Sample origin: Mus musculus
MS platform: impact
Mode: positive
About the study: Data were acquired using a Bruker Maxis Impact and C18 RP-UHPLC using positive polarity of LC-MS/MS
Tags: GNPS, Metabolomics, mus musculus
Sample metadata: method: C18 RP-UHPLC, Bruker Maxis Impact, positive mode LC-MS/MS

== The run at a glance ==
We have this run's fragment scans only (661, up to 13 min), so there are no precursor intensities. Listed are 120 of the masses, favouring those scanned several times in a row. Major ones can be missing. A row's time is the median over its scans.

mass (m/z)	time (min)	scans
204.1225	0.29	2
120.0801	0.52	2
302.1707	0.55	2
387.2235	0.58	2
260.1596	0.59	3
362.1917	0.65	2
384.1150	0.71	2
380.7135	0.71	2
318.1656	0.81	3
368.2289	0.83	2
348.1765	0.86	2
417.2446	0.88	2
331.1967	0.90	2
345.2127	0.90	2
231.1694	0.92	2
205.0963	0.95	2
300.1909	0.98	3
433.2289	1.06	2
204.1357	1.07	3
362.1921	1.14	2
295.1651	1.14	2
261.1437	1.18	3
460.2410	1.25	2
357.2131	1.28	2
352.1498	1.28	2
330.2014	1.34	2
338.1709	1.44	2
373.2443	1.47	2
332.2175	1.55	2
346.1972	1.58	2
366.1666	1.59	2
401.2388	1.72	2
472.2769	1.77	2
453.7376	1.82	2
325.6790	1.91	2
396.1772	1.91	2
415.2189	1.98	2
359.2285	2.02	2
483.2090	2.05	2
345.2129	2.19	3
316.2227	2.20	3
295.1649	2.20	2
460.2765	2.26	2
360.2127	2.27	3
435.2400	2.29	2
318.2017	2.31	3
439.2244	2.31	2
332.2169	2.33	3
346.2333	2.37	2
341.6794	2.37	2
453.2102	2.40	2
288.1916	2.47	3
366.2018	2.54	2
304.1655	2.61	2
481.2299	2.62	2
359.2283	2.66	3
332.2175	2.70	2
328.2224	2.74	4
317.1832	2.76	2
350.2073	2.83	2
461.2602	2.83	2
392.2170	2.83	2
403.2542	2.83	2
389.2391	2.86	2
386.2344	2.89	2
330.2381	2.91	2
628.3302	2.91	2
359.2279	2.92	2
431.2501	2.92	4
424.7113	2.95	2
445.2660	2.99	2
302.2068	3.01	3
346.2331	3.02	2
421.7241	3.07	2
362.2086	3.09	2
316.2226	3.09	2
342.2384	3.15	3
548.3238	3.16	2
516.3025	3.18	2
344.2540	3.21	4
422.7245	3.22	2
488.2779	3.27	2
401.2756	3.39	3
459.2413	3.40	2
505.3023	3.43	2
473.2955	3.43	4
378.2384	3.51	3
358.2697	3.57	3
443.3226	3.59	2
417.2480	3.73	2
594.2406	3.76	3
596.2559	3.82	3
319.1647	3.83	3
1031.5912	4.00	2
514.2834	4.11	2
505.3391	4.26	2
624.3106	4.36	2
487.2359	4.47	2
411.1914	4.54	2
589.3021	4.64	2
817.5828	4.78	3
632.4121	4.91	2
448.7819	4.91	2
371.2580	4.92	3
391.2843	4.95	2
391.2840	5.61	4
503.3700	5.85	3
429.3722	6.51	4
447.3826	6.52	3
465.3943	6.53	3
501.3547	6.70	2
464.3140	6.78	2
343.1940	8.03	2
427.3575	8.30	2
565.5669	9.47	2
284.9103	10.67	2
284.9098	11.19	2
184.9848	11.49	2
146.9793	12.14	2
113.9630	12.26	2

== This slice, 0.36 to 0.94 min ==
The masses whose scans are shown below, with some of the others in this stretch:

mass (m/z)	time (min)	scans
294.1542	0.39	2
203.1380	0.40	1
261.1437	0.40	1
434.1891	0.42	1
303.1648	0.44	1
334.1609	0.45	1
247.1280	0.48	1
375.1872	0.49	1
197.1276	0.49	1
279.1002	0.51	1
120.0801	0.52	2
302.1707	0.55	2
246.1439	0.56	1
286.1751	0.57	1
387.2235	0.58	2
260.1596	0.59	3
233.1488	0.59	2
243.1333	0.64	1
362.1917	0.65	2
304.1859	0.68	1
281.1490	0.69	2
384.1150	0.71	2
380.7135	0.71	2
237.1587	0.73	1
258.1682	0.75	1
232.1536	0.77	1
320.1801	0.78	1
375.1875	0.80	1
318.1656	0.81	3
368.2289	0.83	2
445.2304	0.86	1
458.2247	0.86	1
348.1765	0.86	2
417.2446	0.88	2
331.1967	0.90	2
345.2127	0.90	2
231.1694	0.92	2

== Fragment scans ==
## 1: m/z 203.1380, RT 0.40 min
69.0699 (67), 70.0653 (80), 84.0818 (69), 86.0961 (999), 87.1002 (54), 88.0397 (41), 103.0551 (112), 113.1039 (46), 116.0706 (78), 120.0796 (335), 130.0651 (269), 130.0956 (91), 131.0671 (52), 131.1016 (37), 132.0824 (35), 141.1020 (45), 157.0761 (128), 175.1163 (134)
Ion C9H19N2O3+, likely [M+H]+ of C9H18N2O3; structure open.
Peak assignments: 141.1020 C7H13N2O+ loss of C2H6O2; 116.0706 C5H10NO2+ loss of C4H9NO; 88.0397 C3H6NO2+; 86.0961 C5H12N+; 70.0653 C4H8N+; 69.0699 C5H9+

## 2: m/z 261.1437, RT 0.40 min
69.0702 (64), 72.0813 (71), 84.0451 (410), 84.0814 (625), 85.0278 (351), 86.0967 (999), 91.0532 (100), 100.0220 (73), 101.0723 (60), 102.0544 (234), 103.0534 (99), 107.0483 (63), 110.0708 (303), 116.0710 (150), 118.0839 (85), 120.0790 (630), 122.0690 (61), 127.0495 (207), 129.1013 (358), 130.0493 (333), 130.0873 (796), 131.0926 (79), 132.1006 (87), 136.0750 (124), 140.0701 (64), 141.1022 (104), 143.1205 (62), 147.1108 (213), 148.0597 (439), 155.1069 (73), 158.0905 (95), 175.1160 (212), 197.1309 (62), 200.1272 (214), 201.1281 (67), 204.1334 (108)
Ion C11H21N2O5+, likely [M+H]+ of C11H20N2O5; structure open.
Peak assignments: 200.1272 C10H18NO3+ loss of CH3NO2; 148.0597 C5H10NO4+; 141.1022 C7H13N2O+; 140.0701 C7H10NO2+; 136.0750 C8H10NO+; 132.1006 C6H14NO2+; 130.0493 C5H8NO3+; 129.1013 C6H13N2O+; 127.0495 C5H7N2O2+; 107.0483 C7H7O+; 103.0534 C8H7+; 102.0544 C4H8NO2+; 91.0532 C7H7+; 86.0967 C5H12N+; 85.0278 C4H5O2+; 72.0813 C4H10N+; 69.0702 C5H9+

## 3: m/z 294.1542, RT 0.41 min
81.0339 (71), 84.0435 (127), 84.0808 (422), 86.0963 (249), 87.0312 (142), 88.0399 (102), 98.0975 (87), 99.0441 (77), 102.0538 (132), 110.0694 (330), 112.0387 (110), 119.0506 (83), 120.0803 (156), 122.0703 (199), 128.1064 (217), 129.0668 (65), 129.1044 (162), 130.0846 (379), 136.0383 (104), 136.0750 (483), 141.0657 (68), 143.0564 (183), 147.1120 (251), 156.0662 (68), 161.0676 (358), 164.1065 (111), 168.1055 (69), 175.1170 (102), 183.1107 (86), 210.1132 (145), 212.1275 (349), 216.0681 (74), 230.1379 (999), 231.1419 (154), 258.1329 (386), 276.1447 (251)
Tentatively CC(C)CC(NC(C=O)C(O)C(O)C(O)CO)C(=O)O or a related isomer (C12H23NO7, [M+H]+).
Possible structures for C12H23NO7 [M+H]+ (probability): CC(C)CC(NC(C=O)C(O)C(O)C(O)CO)C(=O)O, p=0.37; CCC(C)C(NC(C=O)C(O)C(O)C(O)CO)C(=O)O (in silico), p=0.05; something else, p=0.58
Peak assignments: 258.1329 C12H20NO5+ loss of 2 H2O; 230.1379 C11H20NO4+ loss of CH2O2 + H2O; 212.1275 C11H18NO3+; 164.1065 C10H14NO+; 136.0750 C8H10NO+; 136.0383 C7H6NO2+; 130.0846 C6H12NO2+; 128.1064 C7H14NO+; 112.0387 C5H6NO2+; 102.0538 C4H8NO2+; 99.0441 C5H7O2+; 86.0963 C5H12N+; 84.0808 C5H10N+; 84.0435 C4H6NO+; 81.0339 C5H5O+

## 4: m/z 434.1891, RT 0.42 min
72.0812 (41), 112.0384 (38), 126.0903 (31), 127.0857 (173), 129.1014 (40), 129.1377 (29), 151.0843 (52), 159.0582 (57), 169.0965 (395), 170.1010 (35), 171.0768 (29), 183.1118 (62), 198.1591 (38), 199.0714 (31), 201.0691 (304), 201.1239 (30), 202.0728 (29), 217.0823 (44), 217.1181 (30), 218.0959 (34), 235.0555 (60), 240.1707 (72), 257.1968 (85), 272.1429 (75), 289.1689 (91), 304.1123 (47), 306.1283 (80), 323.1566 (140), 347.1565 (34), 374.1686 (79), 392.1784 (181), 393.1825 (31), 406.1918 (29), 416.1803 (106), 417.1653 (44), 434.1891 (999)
Ion C17H32N5O4S2+, likely [M+H]+ of C17H31N5O4S2; structure open.
Peak assignments: 434.1891 C17H32N5O4S2+ precursor; 406.1918 C16H32N5O3S2+ loss of CO; 306.1283 C12H24N3O2S2+; 304.1123 C12H22N3O2S2+; 217.1181 C9H17N2O4+; 217.0823 C9H17N2S2+; 198.1591 C10H20N3O+; 183.1118 C9H15N2O2+; 169.0965 C8H13N2O2+; 159.0582 C6H11N2OS+; 151.0843 C6H9N5+•; 129.1377 C7H17N2+; 129.1014 C6H13N2O+; 127.0857 C6H11N2O+; 126.0903 C7H12NO+; 112.0384 C5H6NO2+; 72.0812 C4H10N+

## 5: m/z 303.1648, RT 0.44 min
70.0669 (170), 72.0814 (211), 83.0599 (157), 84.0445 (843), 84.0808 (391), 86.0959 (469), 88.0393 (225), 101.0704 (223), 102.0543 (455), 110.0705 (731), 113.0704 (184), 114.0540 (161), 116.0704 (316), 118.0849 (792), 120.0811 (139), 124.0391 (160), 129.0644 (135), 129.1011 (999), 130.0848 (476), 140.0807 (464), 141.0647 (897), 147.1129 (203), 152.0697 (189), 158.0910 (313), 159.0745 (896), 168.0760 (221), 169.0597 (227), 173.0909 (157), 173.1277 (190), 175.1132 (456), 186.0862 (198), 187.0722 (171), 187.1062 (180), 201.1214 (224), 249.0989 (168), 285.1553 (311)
Tentatively Gln-Gly-Val, CC(C)C(NC(=O)CNC(=O)C(N)CCC(N)=O)C(=O)O or a related isomer (C12H22N4O5, [M+H]+).
Peak assignments: 285.1553 C12H21N4O4+ loss of H2O; 201.1214 C9H17N2O3+; 187.1062 C8H15N2O3+; 187.0722 C10H9N3O+•; 186.0862 C7H12N3O3+; 173.1277 C8H17N2O2+; 173.0909 C7H13N2O3+; 169.0597 C7H9N2O3+; 168.0760 C7H10N3O2+; 159.0745 C6H11N2O3+; 158.0910 C6H12N3O2+; 152.0697 C8H10NO2+; 147.1129 C6H15N2O2+; 141.0647 C6H9N2O2+; 140.0807 C6H10N3O+; 130.0848 C6H12NO2+; 129.1011 C6H13N2O+; 129.0644 C5H9N2O2+; 124.0391 C6H6NO2+; 118.0849 C5H12NO2+; 116.0704 C5H10NO2+; 114.0540 C5H8NO2+; 113.0704 C5H9N2O+; 110.0705 C5H8N3+; 102.0543 C4H8NO2+; 101.0704 C4H9N2O+; 88.0393 C3H6NO2+; 86.0959 C5H12N+; 84.0808 C5H10N+; 84.0445 C4H6NO+; 83.0599 C4H7N2+

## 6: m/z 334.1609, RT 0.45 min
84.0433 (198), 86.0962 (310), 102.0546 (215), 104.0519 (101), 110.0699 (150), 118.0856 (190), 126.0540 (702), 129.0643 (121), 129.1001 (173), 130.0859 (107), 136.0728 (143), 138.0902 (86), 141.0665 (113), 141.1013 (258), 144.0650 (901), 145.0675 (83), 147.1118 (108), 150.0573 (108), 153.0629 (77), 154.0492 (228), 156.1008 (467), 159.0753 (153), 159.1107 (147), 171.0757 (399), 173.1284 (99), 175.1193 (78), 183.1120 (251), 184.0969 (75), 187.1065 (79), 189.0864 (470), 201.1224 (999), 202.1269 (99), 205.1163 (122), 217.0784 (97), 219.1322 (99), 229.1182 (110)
Tentatively Ser-Glu-Val, CC(C)C(NC(=O)C(CCC(=O)O)NC(=O)C(N)CO)C(=O)O or a related isomer (C13H23N3O7, [M+H]+).
Peak assignments: 219.1322 C9H19N2O4+; 205.1163 C8H17N2O4+; 201.1224 C9H17N2O3+; 189.0864 C7H13N2O4+; 187.1065 C8H15N2O3+; 183.1120 C9H15N2O2+; 173.1284 C8H17N2O2+; 171.0757 C7H11N2O3+; 159.0753 C6H11N2O3+; 156.1008 C8H14NO2+; 154.0492 C7H8NO3+; 147.1118 C6H15N2O2+; 144.0650 C6H10NO3+; 141.1013 C7H13N2O+; 138.0902 C8H12NO+; 130.0859 C6H12NO2+; 129.0643 C5H9N2O2+; 126.0540 C6H8NO2+; 118.0856 C5H12NO2+; 110.0699 C5H8N3+; 102.0546 C4H8NO2+; 86.0962 C5H12N+; 84.0433 C4H6NO+

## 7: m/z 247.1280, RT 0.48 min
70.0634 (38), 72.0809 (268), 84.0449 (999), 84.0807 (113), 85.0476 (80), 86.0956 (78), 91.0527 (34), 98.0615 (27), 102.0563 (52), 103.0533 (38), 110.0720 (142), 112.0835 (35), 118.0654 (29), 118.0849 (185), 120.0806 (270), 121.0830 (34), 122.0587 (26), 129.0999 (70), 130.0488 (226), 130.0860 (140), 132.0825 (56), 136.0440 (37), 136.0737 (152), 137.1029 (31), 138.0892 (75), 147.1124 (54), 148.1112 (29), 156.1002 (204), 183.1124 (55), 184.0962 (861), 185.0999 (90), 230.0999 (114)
Ion C10H19N2O5+, likely [M+H]+ of C10H18N2O5; structure open.
Possible structures for C10H18N2O5 [M+H]+ (probability): gamma-glutamylvaline, CC(C)C(NC(=O)CCC(N)C(=O)O)C(=O)O, p=0.45; 2-amino-5-[[(1S)-1-carboxybutyl]amino]-5-oxopentanoic acid, CCCC(NC(=O)CCC(N)C(=O)O)C(=O)O, p=0.05; something else, p=0.50
Peak assignments: 230.0999 C10H16NO5+ loss of NH3; 184.0962 C9H14NO3+ loss of CH5NO2; 183.1124 C9H15N2O2+ loss of CH2O2 + H2O; 156.1002 C8H14NO2+ loss of C2H5NO3; 147.1124 C6H15N2O2+; 130.0860 C6H12NO2+; 130.0488 C5H8NO3+; 118.0849 C5H12NO2+; 86.0956 C5H12N+; 84.0807 C5H10N+; 72.0809 C4H10N+

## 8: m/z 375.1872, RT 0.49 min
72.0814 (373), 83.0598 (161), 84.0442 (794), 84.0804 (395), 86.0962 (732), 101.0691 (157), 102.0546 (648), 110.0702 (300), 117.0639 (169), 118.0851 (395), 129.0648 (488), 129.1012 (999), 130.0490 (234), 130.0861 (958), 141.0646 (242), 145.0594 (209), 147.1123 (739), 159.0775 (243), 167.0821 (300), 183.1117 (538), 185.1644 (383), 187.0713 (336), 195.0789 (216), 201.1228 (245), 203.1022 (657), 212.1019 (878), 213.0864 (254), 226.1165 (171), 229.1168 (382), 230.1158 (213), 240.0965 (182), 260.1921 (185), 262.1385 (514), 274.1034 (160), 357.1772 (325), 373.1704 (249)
Ion C15H27N4O7+, likely [M+H]+ of C15H26N4O7; structure open. This scan alone may not settle the call.
Possible structures for C15H26N4O7 [M+H]+ (probability): Gln-Glu-Val, CC(C)C(NC(=O)C(CCC(=O)O)NC(=O)C(N)CCC(N)=O)C(=O)O, p=0.11; Glu-Gln-Val, CC(C)C(NC(=O)C(CCC(N)=O)NC(=O)C(N)CCC(=O)O)C(=O)O, p=0.06; something else, p=0.83
Peak assignments: 262.1385 C10H20N3O5+; 240.0965 C10H14N3O4+; 230.1158 C14H16NO2+; 229.1168 C10H17N2O4+; 226.1165 C10H16N3O3+; 213.0864 C9H13N2O4+; 212.1019 C9H14N3O3+; 203.1022 C8H15N2O4+; 201.1228 C9H17N2O3+; 185.1644 C10H21N2O+; 183.1117 C9H15N2O2+; 159.0775 C9H9N3+•; 147.1123 C6H15N2O2+; 145.0594 C5H9N2O3+; 141.0646 C6H9N2O2+; 130.0861 C6H12NO2+; 130.0490 C5H8NO3+; 129.1012 C6H13N2O+; 129.0648 C5H9N2O2+; 118.0851 C5H12NO2+; 110.0702 C5H8N3+; 102.0546 C4H8NO2+; 86.0962 C5H12N+; 84.0804 C5H10N+; 84.0442 C4H6NO+; 83.0598 C4H7N2+

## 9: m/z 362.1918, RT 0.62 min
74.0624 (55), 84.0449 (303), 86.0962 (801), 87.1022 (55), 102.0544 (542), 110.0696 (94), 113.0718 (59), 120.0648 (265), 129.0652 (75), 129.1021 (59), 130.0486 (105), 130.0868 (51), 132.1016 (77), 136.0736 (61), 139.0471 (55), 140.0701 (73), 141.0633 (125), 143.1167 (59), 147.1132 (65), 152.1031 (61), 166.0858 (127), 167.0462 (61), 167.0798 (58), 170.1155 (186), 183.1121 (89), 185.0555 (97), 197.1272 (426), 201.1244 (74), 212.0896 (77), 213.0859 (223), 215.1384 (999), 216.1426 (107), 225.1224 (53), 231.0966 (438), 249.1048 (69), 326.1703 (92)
Ion C15H28N3O7+, likely [M+H]+ of C15H27N3O7; structure open. Class: Polypeptides.
Peak assignments: 326.1703 C15H24N3O5+ loss of 2 H2O; 231.0966 C9H15N2O5+; 225.1224 C11H17N2O3+; 215.1384 C10H19N2O3+; 213.0859 C9H13N2O4+; 212.0896 C10H14NO4+; 197.1272 C10H17N2O2+; 185.0555 C7H9N2O4+; 183.1121 C9H15N2O2+; 167.0798 C8H11N2O2+; 166.0858 C9H12NO2+; 152.1031 C4H14N3O3+; 143.1167 C7H15N2O+; 140.0701 C7H10NO2+; 132.1016 C6H14NO2+; 130.0486 C5H8NO3+; 129.1021 C6H13N2O+; 129.0652 C5H9N2O2+; 120.0648 C4H10NO3+; 102.0544 C4H8NO2+; 86.0962 C5H12N+; 84.0449 C4H6NO+

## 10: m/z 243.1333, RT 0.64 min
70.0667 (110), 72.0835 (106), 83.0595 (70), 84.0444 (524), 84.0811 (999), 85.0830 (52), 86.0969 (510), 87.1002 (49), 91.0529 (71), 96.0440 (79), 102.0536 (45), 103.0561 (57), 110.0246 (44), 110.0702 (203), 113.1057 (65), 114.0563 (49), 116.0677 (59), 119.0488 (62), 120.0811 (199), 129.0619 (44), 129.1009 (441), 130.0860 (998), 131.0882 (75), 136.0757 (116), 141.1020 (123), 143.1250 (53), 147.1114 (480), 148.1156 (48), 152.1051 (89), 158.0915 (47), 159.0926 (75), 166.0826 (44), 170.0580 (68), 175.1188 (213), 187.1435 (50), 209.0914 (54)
Ion formula C11H19N2O4+; adduct and structure open.
Peak assignments: 209.0914 C10H13N2O3+; 187.1435 C9H19N2O2+ loss of C2O2; 152.1051 C9H14NO+ loss of C2H5NO3; 147.1114 C6H15N2O2+ loss of C5H4O2; 141.1020 C7H13N2O+; 136.0757 C8H10NO+; 130.0860 C6H12NO2+; 129.1009 C6H13N2O+; 119.0488 C8H7O+; 113.1057 C6H13N2+; 102.0536 C4H8NO2+; 96.0440 C5H6NO+; 91.0529 C7H7+; 86.0969 C5H12N+; 84.0811 C5H10N+; 84.0444 C4H6NO+; 83.0595 C4H7N2+

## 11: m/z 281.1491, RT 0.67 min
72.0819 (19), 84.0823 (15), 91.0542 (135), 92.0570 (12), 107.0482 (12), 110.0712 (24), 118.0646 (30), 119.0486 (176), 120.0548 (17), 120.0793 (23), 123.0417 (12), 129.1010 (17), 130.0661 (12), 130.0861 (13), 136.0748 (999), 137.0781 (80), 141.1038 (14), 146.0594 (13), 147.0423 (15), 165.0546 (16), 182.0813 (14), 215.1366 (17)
[M+H]+ of C14H20N2O4. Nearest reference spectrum Tyrosyl-Valine, O=C(O)C(NC(=O)C(N)Cc1ccc(O)cc1)C(C)C; the fit is partial, so an isomer is as likely.
Peak assignments: 165.0546 C9H9O3+; 136.0748 C8H10NO+; 119.0486 C8H7O+; 91.0542 C7H7+

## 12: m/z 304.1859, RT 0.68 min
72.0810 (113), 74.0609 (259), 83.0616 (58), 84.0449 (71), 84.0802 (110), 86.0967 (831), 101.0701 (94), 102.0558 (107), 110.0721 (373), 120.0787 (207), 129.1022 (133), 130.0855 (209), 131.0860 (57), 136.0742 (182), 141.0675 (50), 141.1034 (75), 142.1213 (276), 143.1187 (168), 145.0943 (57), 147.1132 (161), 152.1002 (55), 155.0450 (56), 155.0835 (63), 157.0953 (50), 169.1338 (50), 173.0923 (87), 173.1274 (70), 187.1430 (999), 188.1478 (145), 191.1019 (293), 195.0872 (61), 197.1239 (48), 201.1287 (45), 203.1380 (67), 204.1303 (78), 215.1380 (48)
Ion C13H26N3O5+, likely [M+H]+ of C13H25N3O5; structure open.
Possible structures for C13H25N3O5 [M+H]+ (probability): Ile-Thr-Ala, CCC(C)C(N)C(=O)NC(C(=O)NC(C)C(=O)O)C(C)O, p=0.45; Leu-Thr-Ala, CC(C)CC(N)C(=O)NC(C(=O)NC(C)C(=O)O)C(C)O, p=0.06; something else, p=0.49
Peak assignments: 215.1380 C10H19N2O3+ loss of C3H7NO2; 203.1380 C9H19N2O3+; 191.1019 C7H15N2O4+; 187.1430 C9H19N2O2+; 173.1274 C8H17N2O2+; 157.0953 C7H13N2O2+; 155.0450 C6H7N2O3+; 142.1213 C8H16NO+; 136.0742 C8H10NO+; 130.0855 C6H12NO2+; 129.1022 C6H13N2O+; 101.0701 C4H9N2O+; 86.0967 C5H12N+; 84.0802 C5H10N+; 84.0449 C4H6NO+; 72.0810 C4H10N+

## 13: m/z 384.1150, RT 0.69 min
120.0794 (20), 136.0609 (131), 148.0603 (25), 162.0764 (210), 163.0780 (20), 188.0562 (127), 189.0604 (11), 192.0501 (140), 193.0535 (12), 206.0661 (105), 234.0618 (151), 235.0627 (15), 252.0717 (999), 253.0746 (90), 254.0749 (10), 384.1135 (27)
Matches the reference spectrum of S-N6-succinyladenosine. Formula C14H17N5O8, ion [M+H]+, structure O=C(O)CC(Nc1ncnc2c1ncn2C1OC(CO)C(O)C1O)C(=O)O.
Peak assignments: 384.1135 C14H18N5O8+ precursor; 252.0717 C9H10N5O4+ (piece *n1cnc2c(NC(CC(=O)O)C(=O)O)ncnc21); 206.0661 C8H8N5O2+; 188.0562 C8H6N5O+; 162.0764 C7H8N5+; 136.0609 C5H6N5+ protonated adenine

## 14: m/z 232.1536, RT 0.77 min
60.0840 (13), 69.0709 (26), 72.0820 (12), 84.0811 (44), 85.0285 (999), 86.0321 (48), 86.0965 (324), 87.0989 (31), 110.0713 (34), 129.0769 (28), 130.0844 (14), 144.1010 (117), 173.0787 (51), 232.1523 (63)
Fragments are those of a acylcarnitine. Mass fits CAR 4:0, C11H21NO4, as [M+H]+.
Peak assignments: 232.1523 C11H22NO4+ precursor; 144.1010 C7H14NO2+ loss of C4H8O2; 86.0965 C5H12N+; 85.0285 C4H5O2+; 84.0811 C5H10N+

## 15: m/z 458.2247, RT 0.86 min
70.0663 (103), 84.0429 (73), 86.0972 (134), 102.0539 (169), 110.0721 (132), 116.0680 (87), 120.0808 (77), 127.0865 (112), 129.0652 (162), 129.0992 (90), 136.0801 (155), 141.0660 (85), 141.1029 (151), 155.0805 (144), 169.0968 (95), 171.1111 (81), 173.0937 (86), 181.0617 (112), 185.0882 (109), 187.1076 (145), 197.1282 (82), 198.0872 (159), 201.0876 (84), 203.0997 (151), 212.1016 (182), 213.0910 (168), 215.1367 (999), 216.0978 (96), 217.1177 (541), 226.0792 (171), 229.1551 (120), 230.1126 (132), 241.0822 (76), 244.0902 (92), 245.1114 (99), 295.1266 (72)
Low-mass fragments fit 155.0805 C7H11N2O2+, 129.0652 C5H9N2O2+, 127.0865 C6H11N2O+, 102.0539 C4H8NO2+.

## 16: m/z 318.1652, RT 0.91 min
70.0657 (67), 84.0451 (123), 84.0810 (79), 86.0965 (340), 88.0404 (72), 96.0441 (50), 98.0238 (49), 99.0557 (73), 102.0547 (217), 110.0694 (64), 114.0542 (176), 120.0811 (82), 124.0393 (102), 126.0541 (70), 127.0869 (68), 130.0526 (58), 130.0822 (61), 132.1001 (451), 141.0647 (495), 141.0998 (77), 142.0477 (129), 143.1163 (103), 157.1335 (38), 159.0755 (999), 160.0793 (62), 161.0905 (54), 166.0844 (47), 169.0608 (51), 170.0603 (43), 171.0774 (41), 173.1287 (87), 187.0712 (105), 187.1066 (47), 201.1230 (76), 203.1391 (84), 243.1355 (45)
Ion C13H24N3O6+, likely [M+H]+ of C13H23N3O6; structure open. Class: Carboxylic acids and derivatives.
Possible structures for C13H23N3O6 [M+H]+ (probability): Gly-Glu-Leu, CC(C)CC(NC(=O)C(CCC(=O)O)NC(=O)CN)C(=O)O, p=0.12; Gly-Glu-Ile, CCC(C)C(NC(=O)C(CCC(=O)O)NC(=O)CN)C(=O)O, p=0.08; something else, p=0.80
Peak assignments: 201.1230 C9H17N2O3+; 187.1066 C8H15N2O3+; 166.0844 C9H12NO2+; 161.0905 C6H13N2O3+; 159.0755 C6H11N2O3+; 143.1163 C7H15N2O+; 141.0647 C6H9N2O2+; 126.0541 C6H8NO2+; 124.0393 C6H6NO2+; 114.0542 C5H8NO2+; 102.0547 C4H8NO2+; 99.0557 C4H7N2O+; 98.0238 C4H4NO2+; 96.0441 C5H6NO+; 86.0965 C5H12N+; 84.0810 C5H10N+; 70.0657 C4H8N+

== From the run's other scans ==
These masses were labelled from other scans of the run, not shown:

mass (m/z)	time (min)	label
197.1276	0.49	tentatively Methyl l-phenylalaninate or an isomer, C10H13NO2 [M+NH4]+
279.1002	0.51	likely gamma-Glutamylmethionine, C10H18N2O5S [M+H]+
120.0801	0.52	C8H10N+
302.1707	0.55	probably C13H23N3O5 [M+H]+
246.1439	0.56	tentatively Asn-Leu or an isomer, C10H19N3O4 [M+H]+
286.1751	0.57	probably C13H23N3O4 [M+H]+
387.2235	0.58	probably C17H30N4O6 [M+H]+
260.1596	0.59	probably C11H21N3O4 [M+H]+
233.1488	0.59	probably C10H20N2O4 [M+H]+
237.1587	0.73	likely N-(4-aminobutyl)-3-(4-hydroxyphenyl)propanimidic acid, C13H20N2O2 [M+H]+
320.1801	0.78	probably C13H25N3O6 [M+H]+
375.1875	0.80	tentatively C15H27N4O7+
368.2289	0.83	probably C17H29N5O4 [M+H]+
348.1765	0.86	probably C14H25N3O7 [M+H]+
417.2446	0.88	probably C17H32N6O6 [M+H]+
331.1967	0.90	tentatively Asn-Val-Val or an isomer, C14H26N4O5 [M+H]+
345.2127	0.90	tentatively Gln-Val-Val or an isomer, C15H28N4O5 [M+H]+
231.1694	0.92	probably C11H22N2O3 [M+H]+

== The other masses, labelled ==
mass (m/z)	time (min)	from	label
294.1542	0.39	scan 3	tentatively CC(C)CC(NC(C=O)C(O)C(O)C(O)CO)C(=O)O or an isomer, C12H23NO7 [M+H]+
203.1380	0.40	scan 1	probably C9H18N2O3 [M+H]+
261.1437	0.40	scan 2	probably C11H20N2O5 [M+H]+
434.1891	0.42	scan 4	probably C17H31N5O4S2 [M+H]+
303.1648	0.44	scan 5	tentatively Gln-Gly-Val or an isomer, C12H22N4O5 [M+H]+
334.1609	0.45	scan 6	tentatively Ser-Glu-Val or an isomer, C13H23N3O7 [M+H]+
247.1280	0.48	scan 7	probably C10H18N2O5 [M+H]+
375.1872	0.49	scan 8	probably C15H26N4O7 [M+H]+
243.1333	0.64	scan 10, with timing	probably [M+H-NH3]+ of the molecule that gives 260.1596 (C11H21N3O4)
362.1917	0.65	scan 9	probably C15H27N3O7 [M+H]+
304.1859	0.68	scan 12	probably C13H25N3O5 [M+H]+
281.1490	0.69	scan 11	tentatively Tyrosyl-Valine or an isomer, C14H20N2O4 [M+H]+
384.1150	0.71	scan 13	putatively S-N6-succinyladenosine, C14H17N5O8 [M+H]+
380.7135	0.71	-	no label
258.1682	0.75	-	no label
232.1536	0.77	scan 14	CAR 4:0, C11H21NO4 [M+H]+
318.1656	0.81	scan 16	probably C13H23N3O6 [M+H]+
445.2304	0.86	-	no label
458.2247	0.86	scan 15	no label

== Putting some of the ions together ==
- At 0.59 min, 2 masses probably come from one molecule, C11H21N3O4: 260.1596 [M+H]+ and 243.1333 [M+H-NH3]+.